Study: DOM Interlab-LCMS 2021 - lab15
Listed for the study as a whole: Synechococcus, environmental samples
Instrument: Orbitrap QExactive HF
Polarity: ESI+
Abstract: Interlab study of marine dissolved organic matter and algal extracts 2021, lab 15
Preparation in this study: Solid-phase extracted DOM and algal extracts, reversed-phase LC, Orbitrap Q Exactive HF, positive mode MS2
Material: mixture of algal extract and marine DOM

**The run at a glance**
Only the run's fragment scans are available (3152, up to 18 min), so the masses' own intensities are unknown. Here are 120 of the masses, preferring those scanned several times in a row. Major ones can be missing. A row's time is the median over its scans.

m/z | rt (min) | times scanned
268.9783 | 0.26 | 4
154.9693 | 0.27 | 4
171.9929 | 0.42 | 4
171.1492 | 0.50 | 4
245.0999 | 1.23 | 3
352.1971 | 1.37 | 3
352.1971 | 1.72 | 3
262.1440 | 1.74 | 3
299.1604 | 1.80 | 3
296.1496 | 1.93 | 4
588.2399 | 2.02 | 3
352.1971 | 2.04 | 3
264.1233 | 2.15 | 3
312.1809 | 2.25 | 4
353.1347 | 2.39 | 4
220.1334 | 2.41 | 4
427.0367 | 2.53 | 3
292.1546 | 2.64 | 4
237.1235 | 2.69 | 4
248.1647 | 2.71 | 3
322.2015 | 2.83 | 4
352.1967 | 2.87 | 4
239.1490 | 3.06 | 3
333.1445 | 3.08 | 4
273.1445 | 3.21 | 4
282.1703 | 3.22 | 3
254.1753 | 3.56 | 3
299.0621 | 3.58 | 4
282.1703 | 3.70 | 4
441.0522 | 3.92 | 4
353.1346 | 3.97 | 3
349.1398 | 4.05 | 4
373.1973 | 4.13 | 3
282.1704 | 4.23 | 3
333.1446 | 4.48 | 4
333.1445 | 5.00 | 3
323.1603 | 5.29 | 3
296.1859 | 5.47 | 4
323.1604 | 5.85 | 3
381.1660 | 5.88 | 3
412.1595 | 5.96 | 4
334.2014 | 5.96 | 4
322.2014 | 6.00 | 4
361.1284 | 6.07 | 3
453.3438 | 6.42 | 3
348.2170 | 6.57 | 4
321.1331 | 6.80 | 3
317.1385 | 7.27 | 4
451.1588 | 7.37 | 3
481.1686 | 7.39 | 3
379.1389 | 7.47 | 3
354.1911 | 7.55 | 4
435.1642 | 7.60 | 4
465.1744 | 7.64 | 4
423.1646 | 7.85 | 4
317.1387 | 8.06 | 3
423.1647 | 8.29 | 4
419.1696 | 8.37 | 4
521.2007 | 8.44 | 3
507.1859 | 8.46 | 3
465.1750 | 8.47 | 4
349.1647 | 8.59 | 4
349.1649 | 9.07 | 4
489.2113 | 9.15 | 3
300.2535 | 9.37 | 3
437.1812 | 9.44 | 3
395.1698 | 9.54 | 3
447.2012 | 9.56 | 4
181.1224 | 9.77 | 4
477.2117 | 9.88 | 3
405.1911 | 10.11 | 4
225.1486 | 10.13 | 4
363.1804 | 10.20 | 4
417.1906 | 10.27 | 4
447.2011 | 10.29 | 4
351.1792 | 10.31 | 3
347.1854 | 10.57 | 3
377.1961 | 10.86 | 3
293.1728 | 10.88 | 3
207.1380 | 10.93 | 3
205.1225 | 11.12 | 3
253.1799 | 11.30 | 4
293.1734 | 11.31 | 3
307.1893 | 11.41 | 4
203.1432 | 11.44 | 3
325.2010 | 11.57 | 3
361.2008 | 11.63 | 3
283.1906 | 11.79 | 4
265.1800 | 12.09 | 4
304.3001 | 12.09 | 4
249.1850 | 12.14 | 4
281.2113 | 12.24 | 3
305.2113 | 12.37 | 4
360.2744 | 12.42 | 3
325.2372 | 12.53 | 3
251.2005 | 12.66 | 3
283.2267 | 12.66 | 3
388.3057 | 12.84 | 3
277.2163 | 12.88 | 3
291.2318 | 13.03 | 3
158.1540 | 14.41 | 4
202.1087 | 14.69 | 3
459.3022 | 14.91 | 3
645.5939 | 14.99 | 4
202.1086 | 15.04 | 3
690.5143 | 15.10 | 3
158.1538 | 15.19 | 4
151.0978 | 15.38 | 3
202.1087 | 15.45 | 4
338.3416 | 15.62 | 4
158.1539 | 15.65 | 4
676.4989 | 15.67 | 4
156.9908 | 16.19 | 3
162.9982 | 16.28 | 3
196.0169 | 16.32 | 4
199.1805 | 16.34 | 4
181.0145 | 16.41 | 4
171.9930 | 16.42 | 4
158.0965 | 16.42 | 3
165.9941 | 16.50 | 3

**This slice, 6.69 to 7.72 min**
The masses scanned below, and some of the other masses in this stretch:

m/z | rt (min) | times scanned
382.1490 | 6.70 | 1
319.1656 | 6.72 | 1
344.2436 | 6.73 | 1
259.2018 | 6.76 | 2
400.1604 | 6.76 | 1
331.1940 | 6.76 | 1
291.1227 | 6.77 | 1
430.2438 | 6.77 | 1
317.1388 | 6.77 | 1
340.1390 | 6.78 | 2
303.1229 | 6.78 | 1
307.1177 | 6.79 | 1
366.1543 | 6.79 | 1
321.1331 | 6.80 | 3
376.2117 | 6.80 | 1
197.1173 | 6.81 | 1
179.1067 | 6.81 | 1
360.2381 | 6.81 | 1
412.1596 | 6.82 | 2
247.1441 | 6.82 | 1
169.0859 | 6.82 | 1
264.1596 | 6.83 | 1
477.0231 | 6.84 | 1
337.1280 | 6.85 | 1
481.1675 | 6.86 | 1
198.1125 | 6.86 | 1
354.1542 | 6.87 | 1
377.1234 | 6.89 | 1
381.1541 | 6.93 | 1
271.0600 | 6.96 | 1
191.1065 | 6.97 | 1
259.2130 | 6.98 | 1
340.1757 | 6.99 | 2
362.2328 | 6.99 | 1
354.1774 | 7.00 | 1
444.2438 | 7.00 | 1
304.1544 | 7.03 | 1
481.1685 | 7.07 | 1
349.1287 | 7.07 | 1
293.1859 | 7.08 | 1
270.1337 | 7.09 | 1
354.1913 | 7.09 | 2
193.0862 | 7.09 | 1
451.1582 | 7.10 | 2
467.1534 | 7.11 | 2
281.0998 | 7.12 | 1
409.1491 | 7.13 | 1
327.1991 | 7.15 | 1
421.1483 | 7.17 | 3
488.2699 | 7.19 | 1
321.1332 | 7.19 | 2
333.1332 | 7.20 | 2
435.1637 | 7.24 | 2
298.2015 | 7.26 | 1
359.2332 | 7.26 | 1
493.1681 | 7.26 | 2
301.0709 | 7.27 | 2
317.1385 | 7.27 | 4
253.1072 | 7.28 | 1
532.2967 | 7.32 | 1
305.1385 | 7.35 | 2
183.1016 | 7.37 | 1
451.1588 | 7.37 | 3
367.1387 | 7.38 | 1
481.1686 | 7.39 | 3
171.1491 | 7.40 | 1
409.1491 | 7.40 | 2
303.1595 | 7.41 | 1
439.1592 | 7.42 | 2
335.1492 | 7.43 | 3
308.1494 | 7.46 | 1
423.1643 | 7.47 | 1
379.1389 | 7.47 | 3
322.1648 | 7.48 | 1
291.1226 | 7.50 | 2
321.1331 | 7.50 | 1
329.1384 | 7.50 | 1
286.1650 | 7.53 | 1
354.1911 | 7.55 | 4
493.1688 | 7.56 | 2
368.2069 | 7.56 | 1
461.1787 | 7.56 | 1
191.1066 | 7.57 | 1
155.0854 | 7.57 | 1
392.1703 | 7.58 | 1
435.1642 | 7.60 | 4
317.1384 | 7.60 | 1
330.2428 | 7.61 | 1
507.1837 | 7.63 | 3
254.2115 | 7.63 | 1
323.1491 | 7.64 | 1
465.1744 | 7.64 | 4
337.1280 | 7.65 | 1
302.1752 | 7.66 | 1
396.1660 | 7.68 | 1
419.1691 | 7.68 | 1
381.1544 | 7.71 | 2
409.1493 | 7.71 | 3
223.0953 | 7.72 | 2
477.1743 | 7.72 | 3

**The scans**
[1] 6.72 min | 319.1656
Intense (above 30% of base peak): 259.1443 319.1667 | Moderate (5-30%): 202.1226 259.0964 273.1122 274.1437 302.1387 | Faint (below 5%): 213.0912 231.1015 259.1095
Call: Ion formula probably C17H23N2O4+. Estimated probability 0.79.
Peak assignments: m/z 202.1226 C13H16NO+; m/z 213.0912 C14H13O2+; m/z 231.1015 C14H15O3+ (C3H8N2O lost); m/z 259.0964 C15H15O4+ (C2H8N2 lost); m/z 259.1443 C15H19N2O2+ (C2H4O2 lost); m/z 273.1122 C16H17O4+ (CH6N2 lost); m/z 274.1437 C16H20NO3+ (CH3NO lost); m/z 302.1387 C17H20NO4+ (NH3 lost); m/z 319.1667 C17H23N2O4+ (precursor)

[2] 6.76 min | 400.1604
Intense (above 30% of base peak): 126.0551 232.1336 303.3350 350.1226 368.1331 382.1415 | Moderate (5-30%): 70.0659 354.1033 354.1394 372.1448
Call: By mass alone: 126.0551 C6H8NO2+.

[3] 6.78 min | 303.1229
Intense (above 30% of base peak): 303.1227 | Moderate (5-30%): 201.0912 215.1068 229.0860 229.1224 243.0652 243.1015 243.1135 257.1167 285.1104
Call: The ion is C17H19O5+. Estimated probability 0.99.
Peak assignments: m/z 201.0912 C13H13O2+; m/z 215.1068 C14H15O2+ (C3H4O3 lost); m/z 229.0860 C14H13O3+ (C3H6O2 lost); m/z 229.1224 C15H17O2+ (C2H2O3 lost); m/z 243.0652 C14H11O4+ (C3H8O lost); m/z 243.1015 C15H15O3+ (C2H4O2 lost); m/z 303.1227 C17H19O5+ (precursor)

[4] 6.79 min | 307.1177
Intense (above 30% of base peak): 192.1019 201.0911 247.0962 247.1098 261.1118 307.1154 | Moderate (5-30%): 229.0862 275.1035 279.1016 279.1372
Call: The ion is C16H19O6+. Estimated probability 0.99.
Peak assignments: m/z 201.0911 C13H13O2+; m/z 229.0862 C14H13O3+ (C2H6O3 lost); m/z 247.0962 C14H15O4+ (C2H4O2 lost); m/z 261.1118 C15H17O4+ (CH2O2 lost); m/z 307.1154 C16H19O6+ (precursor)

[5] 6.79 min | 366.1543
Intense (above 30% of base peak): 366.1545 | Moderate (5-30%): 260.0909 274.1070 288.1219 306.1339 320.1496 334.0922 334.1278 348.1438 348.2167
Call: Ion formula probably C18H24NO7+.

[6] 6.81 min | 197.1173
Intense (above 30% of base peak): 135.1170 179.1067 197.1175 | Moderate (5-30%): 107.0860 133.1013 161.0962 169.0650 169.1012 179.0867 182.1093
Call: Level 3: C11H16O3 | [M+H]+ | Loliolide or isomer | CC1(C)CC(O)CC2(C)OC(=O)C=C12.
Peak assignments: m/z 107.0860 C8H11+ (C3H6O3 lost); m/z 133.1013 C10H13+ (CH2O2 + H2O lost); m/z 135.1170 C10H15+ (CH2O3 lost); m/z 161.0962 C11H13O+ (2 H2O lost); m/z 179.1067 C11H15O2+ (H2O lost); m/z 197.1175 C11H17O3+ (precursor)

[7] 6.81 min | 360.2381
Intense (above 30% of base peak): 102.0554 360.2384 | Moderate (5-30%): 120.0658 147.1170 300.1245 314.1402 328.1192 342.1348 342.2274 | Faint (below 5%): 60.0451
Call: Ion C18H34NO6+, likely [M+H]+ of C18H33NO6; structure open. Estimated probability 0.83.
Peak assignments: m/z 60.0451 C2H6NO+; m/z 102.0554 C4H8NO2+; m/z 120.0658 C4H10NO3+; m/z 147.1170 C11H15+; m/z 342.2274 C18H32NO5+ (H2O lost); m/z 360.2384 C18H34NO6+ (precursor)

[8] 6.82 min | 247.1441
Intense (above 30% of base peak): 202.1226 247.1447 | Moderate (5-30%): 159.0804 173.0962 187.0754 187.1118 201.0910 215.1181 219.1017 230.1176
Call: The ion is C14H19N2O2+. Estimated probability 0.98.
Peak assignments: m/z 159.0804 C11H11O+ (C3H8N2O lost); m/z 173.0962 C12H13O+ (C2H6N2O lost); m/z 187.0754 C12H11O2+ (C2H8N2 lost); m/z 187.1118 C13H15O+ (CH4N2O lost); m/z 201.0910 C13H13O2+ (CH6N2 lost); m/z 202.1226 C13H16NO+ (CH3NO lost); m/z 215.1181 C13H15N2O+ (CH4O lost); m/z 230.1176 C14H16NO2+ (NH3 lost); m/z 247.1447 C14H19N2O2+ (precursor)

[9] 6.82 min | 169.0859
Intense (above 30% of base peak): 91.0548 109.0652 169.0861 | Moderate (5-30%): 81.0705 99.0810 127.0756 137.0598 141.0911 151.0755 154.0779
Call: The ion is C9H13O3+. Estimated probability 1.00.
Peak assignments: m/z 81.0705 C6H9+ (C3H4O3 lost); m/z 91.0548 C7H7+ (C2H6O3 lost); m/z 99.0810 C6H11O+ (C3H2O2 lost); m/z 109.0652 C7H9O+ (C2H4O2 lost); m/z 127.0756 C7H11O2+ (C2H2O lost); m/z 137.0598 C8H9O2+ (CH4O lost); m/z 141.0911 C8H13O2+ (CO lost); m/z 151.0755 C9H11O2+ (H2O lost); m/z 169.0861 C9H13O3+ (precursor)

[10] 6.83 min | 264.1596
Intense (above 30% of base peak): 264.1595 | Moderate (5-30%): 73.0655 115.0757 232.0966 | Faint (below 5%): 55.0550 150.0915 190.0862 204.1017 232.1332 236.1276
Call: The ion is C15H22NO3+. Estimated probability 0.99.
Peak assignments: m/z 55.0550 C4H7+; m/z 73.0655 C4H9O+; m/z 115.0757 C6H11O2+; m/z 150.0915 C9H12NO+; m/z 190.0862 C11H12NO2+ (C4H10O lost); m/z 204.1017 C12H14NO2+ (C3H8O lost); m/z 232.1332 C14H18NO2+ (CH4O lost); m/z 264.1595 C15H22NO3+ (precursor)

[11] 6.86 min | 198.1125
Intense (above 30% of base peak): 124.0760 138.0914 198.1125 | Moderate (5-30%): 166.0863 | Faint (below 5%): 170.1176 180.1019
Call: Ion C10H16NO3+, likely [M+H]+ of C10H15NO3; structure open. Estimated probability 0.73.
Peak assignments: m/z 124.0760 C7H10NO+ (C3H6O2 lost); m/z 138.0914 C8H12NO+ (C2H4O2 lost); m/z 166.0863 C9H12NO2+ (CH4O lost); m/z 198.1125 C10H16NO3+ (precursor)

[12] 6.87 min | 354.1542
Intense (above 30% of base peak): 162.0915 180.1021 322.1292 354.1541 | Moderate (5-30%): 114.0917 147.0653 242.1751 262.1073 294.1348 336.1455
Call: Ion C17H24NO7+, likely [M+H]+ of C17H23NO7; structure open. Estimated probability 0.83.
Peak assignments: m/z 114.0917 C6H12NO+; m/z 147.0653 C6H11O4+; m/z 162.0915 C10H12NO+; m/z 180.1021 C10H14NO2+; m/z 262.1073 C14H16NO4+ (C3H8O3 lost); m/z 294.1348 C15H20NO5+ (C2H4O2 lost); m/z 322.1292 C16H20NO6+ (CH4O lost); m/z 336.1455 C17H22NO6+ (H2O lost); m/z 354.1541 C17H24NO7+ (precursor)

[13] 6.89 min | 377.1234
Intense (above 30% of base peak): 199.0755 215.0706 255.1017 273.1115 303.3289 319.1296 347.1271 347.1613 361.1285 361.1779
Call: Neutral losses: C6H10O5 to 215.0706.

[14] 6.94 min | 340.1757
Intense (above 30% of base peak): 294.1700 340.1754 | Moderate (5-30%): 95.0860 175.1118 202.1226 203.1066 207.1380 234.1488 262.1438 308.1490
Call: Ion C17H26NO6+, likely [M+H]+ of C17H25NO6; structure open. Estimated probability 0.98. Likely class: Carboxylic acids and derivatives.
Peak assignments: m/z 95.0860 C7H11+; m/z 175.1118 C12H15O+; m/z 202.1226 C13H16NO+; m/z 203.1066 C13H15O2+; m/z 207.1380 C13H19O2+; m/z 234.1488 C14H20NO2+; m/z 262.1438 C15H20NO3+ (C2H6O3 lost); m/z 294.1700 C16H24NO4+ (CH2O2 lost); m/z 308.1490 C16H22NO5+ (CH4O lost); m/z 340.1754 C17H26NO6+ (precursor)

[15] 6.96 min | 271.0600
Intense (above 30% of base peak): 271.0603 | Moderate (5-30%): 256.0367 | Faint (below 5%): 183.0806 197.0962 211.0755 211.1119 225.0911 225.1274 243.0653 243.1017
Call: The ion is C15H11O5+. Estimated probability 0.98.
Peak assignments: m/z 183.0806 C13H11O+ (C2O4 lost); m/z 243.0653 C14H11O4+ (CO lost); m/z 256.0367 C14H8O5+•; m/z 271.0603 C15H11O5+ (precursor)

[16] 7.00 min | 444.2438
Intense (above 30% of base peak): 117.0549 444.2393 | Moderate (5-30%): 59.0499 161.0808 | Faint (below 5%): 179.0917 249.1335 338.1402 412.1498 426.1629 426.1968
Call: Ion C18H38NO11+, likely [M+NH4]+ of C18H34O11; structure open. Estimated probability 0.96. Likely class: Carboxylic acids and derivatives.
Peak assignments: m/z 59.0499 C3H7O+; m/z 117.0549 C5H9O3+; m/z 161.0808 C7H13O4+
Ranked candidates for C18H34O11 [M+NH4]+: 0.46 COC(=O)COCCOCCOCCOCCOCCOCCOCC(=O)OC; 0.05 O=C(O)CCOCCOCCOCCOCCOCCOCCOCCC(=O)O; 0.49 not listed

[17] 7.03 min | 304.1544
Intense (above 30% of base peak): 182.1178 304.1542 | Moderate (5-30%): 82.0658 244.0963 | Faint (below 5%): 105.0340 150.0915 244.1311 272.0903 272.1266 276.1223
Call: [M+H]+ of Cocaine (C17H21NO4); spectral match. COC(=O)C1C(OC(=O)c2ccccc2)CC2CCC1N2C Regioisomers cannot be ruled out by MS2.
Peak assignments: m/z 82.0658 C5H8N+; m/z 105.0340 C7H5O+ benzoyl; m/z 150.0915 C9H12NO+; m/z 182.1178 C10H16NO2+; m/z 304.1542 C17H22NO4+ (precursor)

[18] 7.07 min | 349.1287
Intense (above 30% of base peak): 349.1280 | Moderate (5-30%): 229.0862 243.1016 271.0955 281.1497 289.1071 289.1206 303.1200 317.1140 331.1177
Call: Neutral losses: C2H4O2 to 289.1071.

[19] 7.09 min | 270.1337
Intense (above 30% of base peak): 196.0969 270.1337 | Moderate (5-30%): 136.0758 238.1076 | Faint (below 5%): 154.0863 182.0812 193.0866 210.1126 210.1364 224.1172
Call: The ion is C13H20NO5+. Estimated probability 1.00.
Peak assignments: m/z 136.0758 C8H10NO+; m/z 154.0863 C8H12NO2+; m/z 196.0969 C10H14NO3+ (C3H6O2 lost); m/z 238.1076 C12H16NO4+ (CH4O lost); m/z 270.1337 C13H20NO5+ (precursor)

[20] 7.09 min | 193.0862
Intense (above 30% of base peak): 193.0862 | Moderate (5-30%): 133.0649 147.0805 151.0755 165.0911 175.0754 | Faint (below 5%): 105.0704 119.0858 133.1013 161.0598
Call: The ion is C11H13O3+. Estimated probability 1.00.
Peak assignments: m/z 105.0704 C8H9+ (C3H4O3 lost); m/z 119.0858 C9H11+ (C2H2O3 lost); m/z 133.0649 C9H9O+ (C2H4O2 lost); m/z 147.0805 C10H11O+ (CH2O2 lost); m/z 151.0755 C9H11O2+ (C2H2O lost); m/z 161.0598 C10H9O2+ (CH4O lost); m/z 165.0911 C10H13O2+ (CO lost); m/z 175.0754 C11H11O2+ (H2O lost); m/z 193.0862 C11H13O3+ (precursor)

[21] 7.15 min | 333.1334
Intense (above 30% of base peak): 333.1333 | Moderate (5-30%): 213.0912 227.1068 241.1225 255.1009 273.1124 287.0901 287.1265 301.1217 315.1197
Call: The ion is C18H21O6+. Estimated probability 0.99.
Peak assignments: m/z 213.0912 C14H13O2+; m/z 227.1068 C15H15O2+; m/z 241.1225 C16H17O2+ (C2H4O4 lost); m/z 273.1124 C16H17O4+ (C2H4O2 lost); m/z 333.1333 C18H21O6+ (precursor)

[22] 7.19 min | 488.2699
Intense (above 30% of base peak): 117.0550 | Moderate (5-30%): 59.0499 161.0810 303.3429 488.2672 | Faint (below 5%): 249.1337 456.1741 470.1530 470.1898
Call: Ion C20H42NO12+, likely [M+NH4]+ of C20H38O12; structure open. Estimated probability 0.91.
Peak assignments: m/z 59.0499 C3H7O+; m/z 117.0550 C5H9O3+; m/z 161.0810 C7H13O4+; m/z 488.2672 C20H42NO12+ (precursor)
Ranked candidates for C20H38O12 [M+NH4]+: 0.46 COC(=O)COCCOCCOCCOCCOCCOCCOCCOCC(=O)OC; 0.08 O=C(O)CCOCCOCCOCCOCCOCCOCCOCCOCCC(=O)O; 0.46 not listed

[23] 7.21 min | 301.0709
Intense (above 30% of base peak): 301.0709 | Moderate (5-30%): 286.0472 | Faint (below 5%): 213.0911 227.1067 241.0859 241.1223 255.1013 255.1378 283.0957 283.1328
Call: The ion is C16H13O6+. Estimated probability 0.91.
Peak assignments: m/z 213.0911 C14H13O2+ (C2O4 lost); m/z 286.0472 C15H10O6+•; m/z 301.0709 C16H13O6+ (precursor)

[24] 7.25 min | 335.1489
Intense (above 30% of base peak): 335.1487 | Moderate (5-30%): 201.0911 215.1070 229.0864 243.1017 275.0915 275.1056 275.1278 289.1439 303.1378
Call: The ion is C18H23O6+. Estimated probability 0.99.
Peak assignments: m/z 201.0911 C13H13O2+; m/z 215.1070 C14H15O2+; m/z 229.0864 C14H13O3+; m/z 243.1017 C15H15O3+ (C3H8O3 lost); m/z 275.0915 C15H15O5+ (C3H8O lost); m/z 275.1278 C16H19O4+ (C2H4O2 lost); m/z 289.1439 C17H21O4+ (CH2O2 lost); m/z 335.1487 C18H23O6+ (precursor)

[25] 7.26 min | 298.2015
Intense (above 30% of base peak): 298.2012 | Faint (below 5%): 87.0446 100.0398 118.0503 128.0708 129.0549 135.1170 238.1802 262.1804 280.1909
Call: The ion is C16H28NO4+. Estimated probability 0.97.
Peak assignments: m/z 87.0446 C4H7O2+; m/z 100.0398 C4H6NO2+; m/z 118.0503 C4H8NO3+; m/z 128.0708 C6H10NO2+; m/z 129.0549 C6H9O3+; m/z 135.1170 C10H15+; m/z 238.1802 C14H24NO2+ (C2H4O2 lost); m/z 262.1804 C16H24NO2+ (2 H2O lost); m/z 280.1909 C16H26NO3+ (H2O lost); m/z 298.2012 C16H28NO4+ (precursor)

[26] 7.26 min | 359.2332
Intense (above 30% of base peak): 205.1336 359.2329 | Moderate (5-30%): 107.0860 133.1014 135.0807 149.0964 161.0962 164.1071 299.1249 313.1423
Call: Level 4: C21H30N2O3 | [M+H]+.
Peak assignments: m/z 107.0860 C8H11+; m/z 133.1014 C10H13+; m/z 135.0807 C9H11O+; m/z 149.0964 C10H13O+; m/z 161.0962 C11H13O+; m/z 164.1071 C10H14NO+; m/z 205.1336 C12H17N2O+; m/z 359.2329 C21H31N2O3+ (precursor)

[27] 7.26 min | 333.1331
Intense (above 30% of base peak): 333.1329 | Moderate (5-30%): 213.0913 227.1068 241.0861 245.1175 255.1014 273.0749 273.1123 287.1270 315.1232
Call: Ion C18H21O6+, likely [M+H]+ of C18H20O6; structure open. Estimated probability 0.92.
Peak assignments: m/z 213.0913 C14H13O2+; m/z 227.1068 C15H15O2+; m/z 241.0861 C15H13O3+ (C3H8O3 lost); m/z 245.1175 C15H17O3+ (C3H4O3 lost); m/z 255.1014 C16H15O3+ (C2H6O3 lost); m/z 273.1123 C16H17O4+ (C2H4O2 lost); m/z 315.1232 C18H19O5+ (H2O lost); m/z 333.1329 C18H21O6+ (precursor)

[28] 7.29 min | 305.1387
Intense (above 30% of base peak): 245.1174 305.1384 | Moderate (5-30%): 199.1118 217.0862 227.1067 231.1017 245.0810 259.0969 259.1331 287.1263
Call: The ion is C17H21O5+. Estimated probability 1.00.
Peak assignments: m/z 199.1118 C14H15O+; m/z 217.0862 C13H13O3+ (C4H8O2 lost); m/z 227.1067 C15H15O2+ (C2H6O3 lost); m/z 231.1017 C14H15O3+ (C3H6O2 lost); m/z 245.0810 C14H13O4+ (C3H8O lost); m/z 245.1174 C15H17O3+ (C2H4O2 lost); m/z 259.0969 C15H15O4+ (C2H6O lost); m/z 259.1331 C16H19O3+ (CH2O2 lost); m/z 305.1384 C17H21O5+ (precursor)

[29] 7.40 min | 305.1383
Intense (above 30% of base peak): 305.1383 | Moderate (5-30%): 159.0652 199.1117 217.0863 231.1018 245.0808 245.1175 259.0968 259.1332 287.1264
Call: The ion is C17H21O5+. Estimated probability 1.00.
Peak assignments: m/z 159.0652 C7H11O4+; m/z 199.1117 C14H15O+; m/z 217.0863 C13H13O3+ (C4H8O2 lost); m/z 231.1018 C14H15O3+ (C3H6O2 lost); m/z 245.0808 C14H13O4+ (C3H8O lost); m/z 245.1175 C15H17O3+ (C2H4O2 lost); m/z 259.0968 C15H15O4+ (C2H6O lost); m/z 259.1332 C16H19O3+ (CH2O2 lost); m/z 305.1383 C17H21O5+ (precursor)

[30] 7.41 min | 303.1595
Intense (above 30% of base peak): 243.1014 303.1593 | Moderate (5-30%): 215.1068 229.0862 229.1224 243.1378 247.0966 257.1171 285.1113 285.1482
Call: Ion formula probably C18H23O4+. Estimated probability 0.86.
Peak assignments: m/z 215.1068 C14H15O2+ (C4H8O2 lost); m/z 229.0862 C14H13O3+ (C4H10O lost); m/z 229.1224 C15H17O2+ (C3H6O2 lost); m/z 243.1014 C15H15O3+ (C3H8O lost); m/z 243.1378 C16H19O2+ (C2H4O2 lost); m/z 247.0966 C14H15O4+ (C4H8 lost); m/z 257.1171 C16H17O3+ (C2H6O lost); m/z 303.1593 C18H23O4+ (precursor)

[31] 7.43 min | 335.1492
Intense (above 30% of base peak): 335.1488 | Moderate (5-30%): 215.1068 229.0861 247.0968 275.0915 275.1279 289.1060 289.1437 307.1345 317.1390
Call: The ion is C18H23O6+. Estimated probability 0.99.
Peak assignments: m/z 215.1068 C14H15O2+; m/z 229.0861 C14H13O3+; m/z 247.0968 C14H15O4+ (C4H8O2 lost); m/z 275.0915 C15H15O5+ (C3H8O lost); m/z 275.1279 C16H19O4+ (C2H4O2 lost); m/z 289.1437 C17H21O4+ (CH2O2 lost); m/z 317.1390 C18H21O5+ (H2O lost); m/z 335.1488 C18H23O6+ (precursor)

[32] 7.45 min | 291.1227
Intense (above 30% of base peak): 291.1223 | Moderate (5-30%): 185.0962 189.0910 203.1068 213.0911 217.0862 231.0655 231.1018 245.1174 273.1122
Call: The ion is C16H19O5+. Estimated probability 1.00.
Peak assignments: m/z 185.0962 C13H13O+; m/z 189.0910 C12H13O2+; m/z 203.1068 C13H15O2+ (C3H4O3 lost); m/z 213.0911 C14H13O2+ (C2H6O3 lost); m/z 217.0862 C13H13O3+ (C3H6O2 lost); m/z 231.0655 C13H11O4+ (C3H8O lost); m/z 231.1018 C14H15O3+ (C2H4O2 lost); m/z 245.1174 C15H17O3+ (CH2O2 lost); m/z 273.1122 C16H17O4+ (H2O lost); m/z 291.1223 C16H19O5+ (precursor)

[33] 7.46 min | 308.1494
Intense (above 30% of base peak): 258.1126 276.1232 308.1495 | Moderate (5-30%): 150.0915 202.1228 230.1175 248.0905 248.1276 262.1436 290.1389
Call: Ion C16H22NO5+, likely [M+H]+ of C16H21NO5; structure open. Estimated probability 0.90.
Peak assignments: m/z 150.0915 C9H12NO+; m/z 202.1228 C13H16NO+; m/z 230.1175 C14H16NO2+ (C2H6O3 lost); m/z 258.1126 C15H16NO3+; m/z 262.1436 C15H20NO3+ (CH2O2 lost); m/z 276.1232 C15H18NO4+ (CH4O lost); m/z 290.1389 C16H20NO4+ (H2O lost); m/z 308.1495 C16H22NO5+ (precursor)

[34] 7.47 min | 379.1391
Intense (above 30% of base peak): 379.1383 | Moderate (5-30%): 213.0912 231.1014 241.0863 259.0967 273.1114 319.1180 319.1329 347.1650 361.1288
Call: The ion is C19H23O8+. Estimated probability 0.97.
Peak assignments: m/z 213.0912 C14H13O2+; m/z 231.1014 C14H15O3+; m/z 241.0863 C15H13O3+; m/z 259.0967 C15H15O4+; m/z 319.1180 C17H19O6+ (C2H4O2 lost); m/z 361.1288 C19H21O7+ (H2O lost); m/z 379.1383 C19H23O8+ (precursor)

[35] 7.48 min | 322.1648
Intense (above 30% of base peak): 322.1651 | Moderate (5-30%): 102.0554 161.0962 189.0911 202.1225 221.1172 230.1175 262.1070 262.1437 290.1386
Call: The ion is C17H24NO5+. Estimated probability 0.99.
Peak assignments: m/z 102.0554 C4H8NO2+; m/z 161.0962 C11H13O+; m/z 189.0911 C12H13O2+; m/z 202.1225 C13H16NO+; m/z 221.1172 C13H17O3+; m/z 230.1175 C14H16NO2+ (C3H8O3 lost); m/z 262.1437 C15H20NO3+ (C2H4O2 lost); m/z 290.1386 C16H20NO4+ (CH4O lost); m/z 322.1651 C17H24NO5+ (precursor)

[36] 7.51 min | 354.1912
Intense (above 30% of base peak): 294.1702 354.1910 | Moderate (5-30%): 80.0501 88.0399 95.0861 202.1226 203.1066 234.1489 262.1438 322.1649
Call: Ion C18H28NO6+, likely [M+H]+ of C18H27NO6; structure open. Estimated probability 0.96.
Peak assignments: m/z 80.0501 C5H6N+; m/z 88.0399 C3H6NO2+; m/z 95.0861 C7H11+; m/z 202.1226 C13H16NO+; m/z 203.1066 C13H15O2+; m/z 234.1489 C14H20NO2+; m/z 262.1438 C15H20NO3+ (C3H8O3 lost); m/z 294.1702 C16H24NO4+ (C2H4O2 lost); m/z 322.1649 C17H24NO5+ (CH4O lost); m/z 354.1910 C18H28NO6+ (precursor)
Ranked candidates for C18H27NO6 [M+H]+: 0.14 COC(=O)CC1C(C(C)=CC=CC(C)C(=O)OC)CNC1C(=O)OC (in silico); 0.86 not listed

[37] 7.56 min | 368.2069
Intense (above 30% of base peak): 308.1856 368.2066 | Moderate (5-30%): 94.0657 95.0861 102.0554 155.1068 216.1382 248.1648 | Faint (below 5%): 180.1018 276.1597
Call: Ion C19H30NO6+, likely [M+H]+ of C19H29NO6; structure open. Estimated probability 0.90.
Peak assignments: m/z 94.0657 C6H8N+; m/z 95.0861 C7H11+; m/z 102.0554 C4H8NO2+; m/z 155.1068 C9H15O2+; m/z 180.1018 C10H14NO2+; m/z 216.1382 C14H18NO+; m/z 248.1648 C15H22NO2+; m/z 276.1597 C16H22NO3+ (C3H8O3 lost); m/z 308.1856 C17H26NO4+ (C2H4O2 lost); m/z 368.2066 C19H30NO6+ (precursor)

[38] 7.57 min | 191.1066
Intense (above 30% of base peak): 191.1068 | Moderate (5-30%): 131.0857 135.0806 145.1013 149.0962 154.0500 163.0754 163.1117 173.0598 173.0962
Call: The ion is C12H15O2+. Estimated probability 1.00.
Peak assignments: m/z 131.0857 C10H11+ (C2H4O2 lost); m/z 135.0806 C9H11O+ (C3H4O lost); m/z 145.1013 C11H13+ (CH2O2 lost); m/z 149.0962 C10H13O+ (C2H2O lost); m/z 163.0754 C10H11O2+ (C2H4 lost); m/z 163.1117 C11H15O+ (CO lost); m/z 173.0962 C12H13O+ (H2O lost); m/z 191.1068 C12H15O2+ (precursor)

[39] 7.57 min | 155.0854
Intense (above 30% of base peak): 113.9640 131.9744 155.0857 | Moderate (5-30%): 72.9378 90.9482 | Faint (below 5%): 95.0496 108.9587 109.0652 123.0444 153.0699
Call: Ion formula probably C12H11+. Another ion of the same compound would help confirm this.

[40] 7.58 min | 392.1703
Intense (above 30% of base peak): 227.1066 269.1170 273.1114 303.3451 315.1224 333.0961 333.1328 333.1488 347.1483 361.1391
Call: Ion formula probably C20H26NO7+. Estimated probability 0.89.
Peak assignments: m/z 227.1066 C15H15O2+; m/z 269.1170 C17H17O3+

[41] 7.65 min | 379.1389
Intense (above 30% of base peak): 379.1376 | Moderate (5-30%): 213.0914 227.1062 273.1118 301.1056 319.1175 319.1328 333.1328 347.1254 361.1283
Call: The ion is C19H23O8+. Estimated probability 1.00.
Peak assignments: m/z 213.0914 C14H13O2+; m/z 273.1118 C16H17O4+; m/z 319.1175 C17H19O6+ (C2H4O2 lost); m/z 361.1283 C19H21O7+ (H2O lost); m/z 379.1376 C19H23O8+ (precursor)

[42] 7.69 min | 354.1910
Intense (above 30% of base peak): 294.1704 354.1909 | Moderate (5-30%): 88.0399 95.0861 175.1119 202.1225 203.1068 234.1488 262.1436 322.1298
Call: Ion C18H28NO6+, likely [M+H]+ of C18H27NO6; structure open. Estimated probability 0.91. Likely class: Carboxylic acids and derivatives.
Peak assignments: m/z 88.0399 C3H6NO2+; m/z 95.0861 C7H11+; m/z 175.1119 C12H15O+; m/z 202.1225 C13H16NO+; m/z 203.1068 C13H15O2+; m/z 234.1488 C14H20NO2+; m/z 262.1436 C15H20NO3+ (C3H8O3 lost); m/z 294.1704 C16H24NO4+ (C2H4O2 lost); m/z 354.1909 C18H28NO6+ (precursor)
Ranked candidates for C18H27NO6 [M+H]+: 0.12 COC(=O)CC1C(C(C)=CC=CC(C)C(=O)OC)CNC1C(=O)OC (in silico); 0.88 not listed

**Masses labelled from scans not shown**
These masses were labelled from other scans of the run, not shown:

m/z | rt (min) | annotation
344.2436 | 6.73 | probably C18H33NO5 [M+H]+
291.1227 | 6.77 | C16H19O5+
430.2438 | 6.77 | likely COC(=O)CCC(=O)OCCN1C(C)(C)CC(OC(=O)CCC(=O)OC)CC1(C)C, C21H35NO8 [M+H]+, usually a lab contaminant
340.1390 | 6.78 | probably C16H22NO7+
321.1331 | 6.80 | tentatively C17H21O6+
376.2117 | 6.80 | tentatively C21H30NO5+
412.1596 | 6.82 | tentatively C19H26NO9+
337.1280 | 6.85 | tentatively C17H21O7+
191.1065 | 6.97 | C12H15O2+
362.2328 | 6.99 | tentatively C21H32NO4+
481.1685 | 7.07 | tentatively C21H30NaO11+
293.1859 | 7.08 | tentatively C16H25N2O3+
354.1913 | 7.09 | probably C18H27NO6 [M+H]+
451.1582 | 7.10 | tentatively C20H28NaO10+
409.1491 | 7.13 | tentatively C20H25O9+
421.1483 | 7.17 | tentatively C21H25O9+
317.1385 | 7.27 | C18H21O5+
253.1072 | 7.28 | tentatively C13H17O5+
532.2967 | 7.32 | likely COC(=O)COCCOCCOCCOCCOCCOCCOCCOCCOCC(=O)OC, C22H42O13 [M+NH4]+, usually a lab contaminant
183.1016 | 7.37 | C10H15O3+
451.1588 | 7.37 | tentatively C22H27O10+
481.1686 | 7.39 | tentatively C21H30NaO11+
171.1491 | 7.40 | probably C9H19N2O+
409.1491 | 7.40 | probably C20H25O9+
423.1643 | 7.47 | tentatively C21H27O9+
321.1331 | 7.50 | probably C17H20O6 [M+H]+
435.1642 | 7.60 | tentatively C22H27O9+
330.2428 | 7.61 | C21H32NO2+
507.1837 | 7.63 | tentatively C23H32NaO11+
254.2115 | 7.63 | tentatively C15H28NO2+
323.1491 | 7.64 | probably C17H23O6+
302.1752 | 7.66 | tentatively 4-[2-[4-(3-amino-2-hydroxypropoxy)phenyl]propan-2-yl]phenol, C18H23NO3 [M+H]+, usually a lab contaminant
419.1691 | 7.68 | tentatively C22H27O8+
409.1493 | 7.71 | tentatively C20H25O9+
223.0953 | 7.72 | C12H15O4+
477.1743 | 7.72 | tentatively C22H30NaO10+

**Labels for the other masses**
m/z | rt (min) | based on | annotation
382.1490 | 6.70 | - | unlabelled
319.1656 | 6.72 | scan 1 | tentatively C17H23N2O4+
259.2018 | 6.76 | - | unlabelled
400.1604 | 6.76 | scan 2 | unlabelled
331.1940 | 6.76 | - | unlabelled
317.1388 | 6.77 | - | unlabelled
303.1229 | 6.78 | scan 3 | C17H19O5+
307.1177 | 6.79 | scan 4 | C16H19O6+
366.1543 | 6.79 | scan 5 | tentatively C18H24NO7+
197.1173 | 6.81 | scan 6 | tentatively Loliolide or an isomer, C11H16O3 [M+H]+
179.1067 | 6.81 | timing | probably [M+H-H2O]+ of the molecule that gives 197.1173 (tentatively Loliolide or an isomer)
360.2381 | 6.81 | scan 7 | probably C18H33NO6 [M+H]+
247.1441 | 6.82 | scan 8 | C14H19N2O2+
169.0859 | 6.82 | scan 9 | C9H13O3+
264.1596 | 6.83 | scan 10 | C15H22NO3+
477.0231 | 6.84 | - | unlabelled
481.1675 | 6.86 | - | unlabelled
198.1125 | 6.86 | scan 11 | probably C10H15NO3 [M+H]+
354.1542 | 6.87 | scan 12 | probably C17H23NO7 [M+H]+
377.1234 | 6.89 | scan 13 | unlabelled
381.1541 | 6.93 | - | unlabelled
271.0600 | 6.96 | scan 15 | C15H11O5+
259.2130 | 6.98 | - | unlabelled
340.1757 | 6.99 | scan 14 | probably C17H25NO6 [M+H]+
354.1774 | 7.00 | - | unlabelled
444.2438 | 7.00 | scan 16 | probably C18H34O11 [M+NH4]+, in a PEG-type series, so probably a contaminant
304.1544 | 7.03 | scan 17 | putatively Cocaine, C17H21NO4 [M+H]+
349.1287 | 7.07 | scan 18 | unlabelled
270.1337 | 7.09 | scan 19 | C13H20NO5+
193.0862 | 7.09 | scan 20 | C11H13O3+
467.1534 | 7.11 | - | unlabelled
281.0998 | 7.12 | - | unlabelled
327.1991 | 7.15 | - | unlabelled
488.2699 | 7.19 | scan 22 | probably C20H38O12 [M+NH4]+, in a PEG-type series, so probably a contaminant
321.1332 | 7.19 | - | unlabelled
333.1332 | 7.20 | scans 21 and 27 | probably C18H20O6 [M+H]+
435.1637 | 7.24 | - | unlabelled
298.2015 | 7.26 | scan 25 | C16H28NO4+
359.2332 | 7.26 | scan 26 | probably C21H30N2O3 [M+H]+
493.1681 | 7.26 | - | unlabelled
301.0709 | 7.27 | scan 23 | C16H13O6+
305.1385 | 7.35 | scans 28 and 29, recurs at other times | C17H21O5+ (perhaps background, or a peak's tail)
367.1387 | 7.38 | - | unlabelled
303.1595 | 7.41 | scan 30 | tentatively C18H23O4+
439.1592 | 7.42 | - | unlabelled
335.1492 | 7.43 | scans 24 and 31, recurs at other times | C18H23O6+ (perhaps background, or a peak's tail)
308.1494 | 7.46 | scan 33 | probably C16H21NO5 [M+H]+
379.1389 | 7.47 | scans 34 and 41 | C19H23O8+
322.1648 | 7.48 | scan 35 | C17H24NO5+
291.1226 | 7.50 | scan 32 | C16H19O5+
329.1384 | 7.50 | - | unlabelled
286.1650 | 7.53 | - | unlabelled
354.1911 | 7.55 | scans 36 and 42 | probably C18H27NO6 [M+H]+
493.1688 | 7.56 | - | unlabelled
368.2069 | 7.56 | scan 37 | probably C19H29NO6 [M+H]+
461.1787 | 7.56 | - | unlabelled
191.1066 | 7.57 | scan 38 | C12H15O2+
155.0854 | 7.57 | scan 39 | tentatively C12H11+
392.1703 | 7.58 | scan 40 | tentatively C20H26NO7+
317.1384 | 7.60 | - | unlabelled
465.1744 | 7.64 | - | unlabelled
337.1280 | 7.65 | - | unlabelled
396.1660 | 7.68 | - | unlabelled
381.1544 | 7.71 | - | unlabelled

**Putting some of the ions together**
- At 6.81 min, 2 masses probably come from one molecule, tentatively Loliolide or an isomer (C11H16O3): 197.1173 [M+H]+ and 179.1067 [M+H-H2O]+.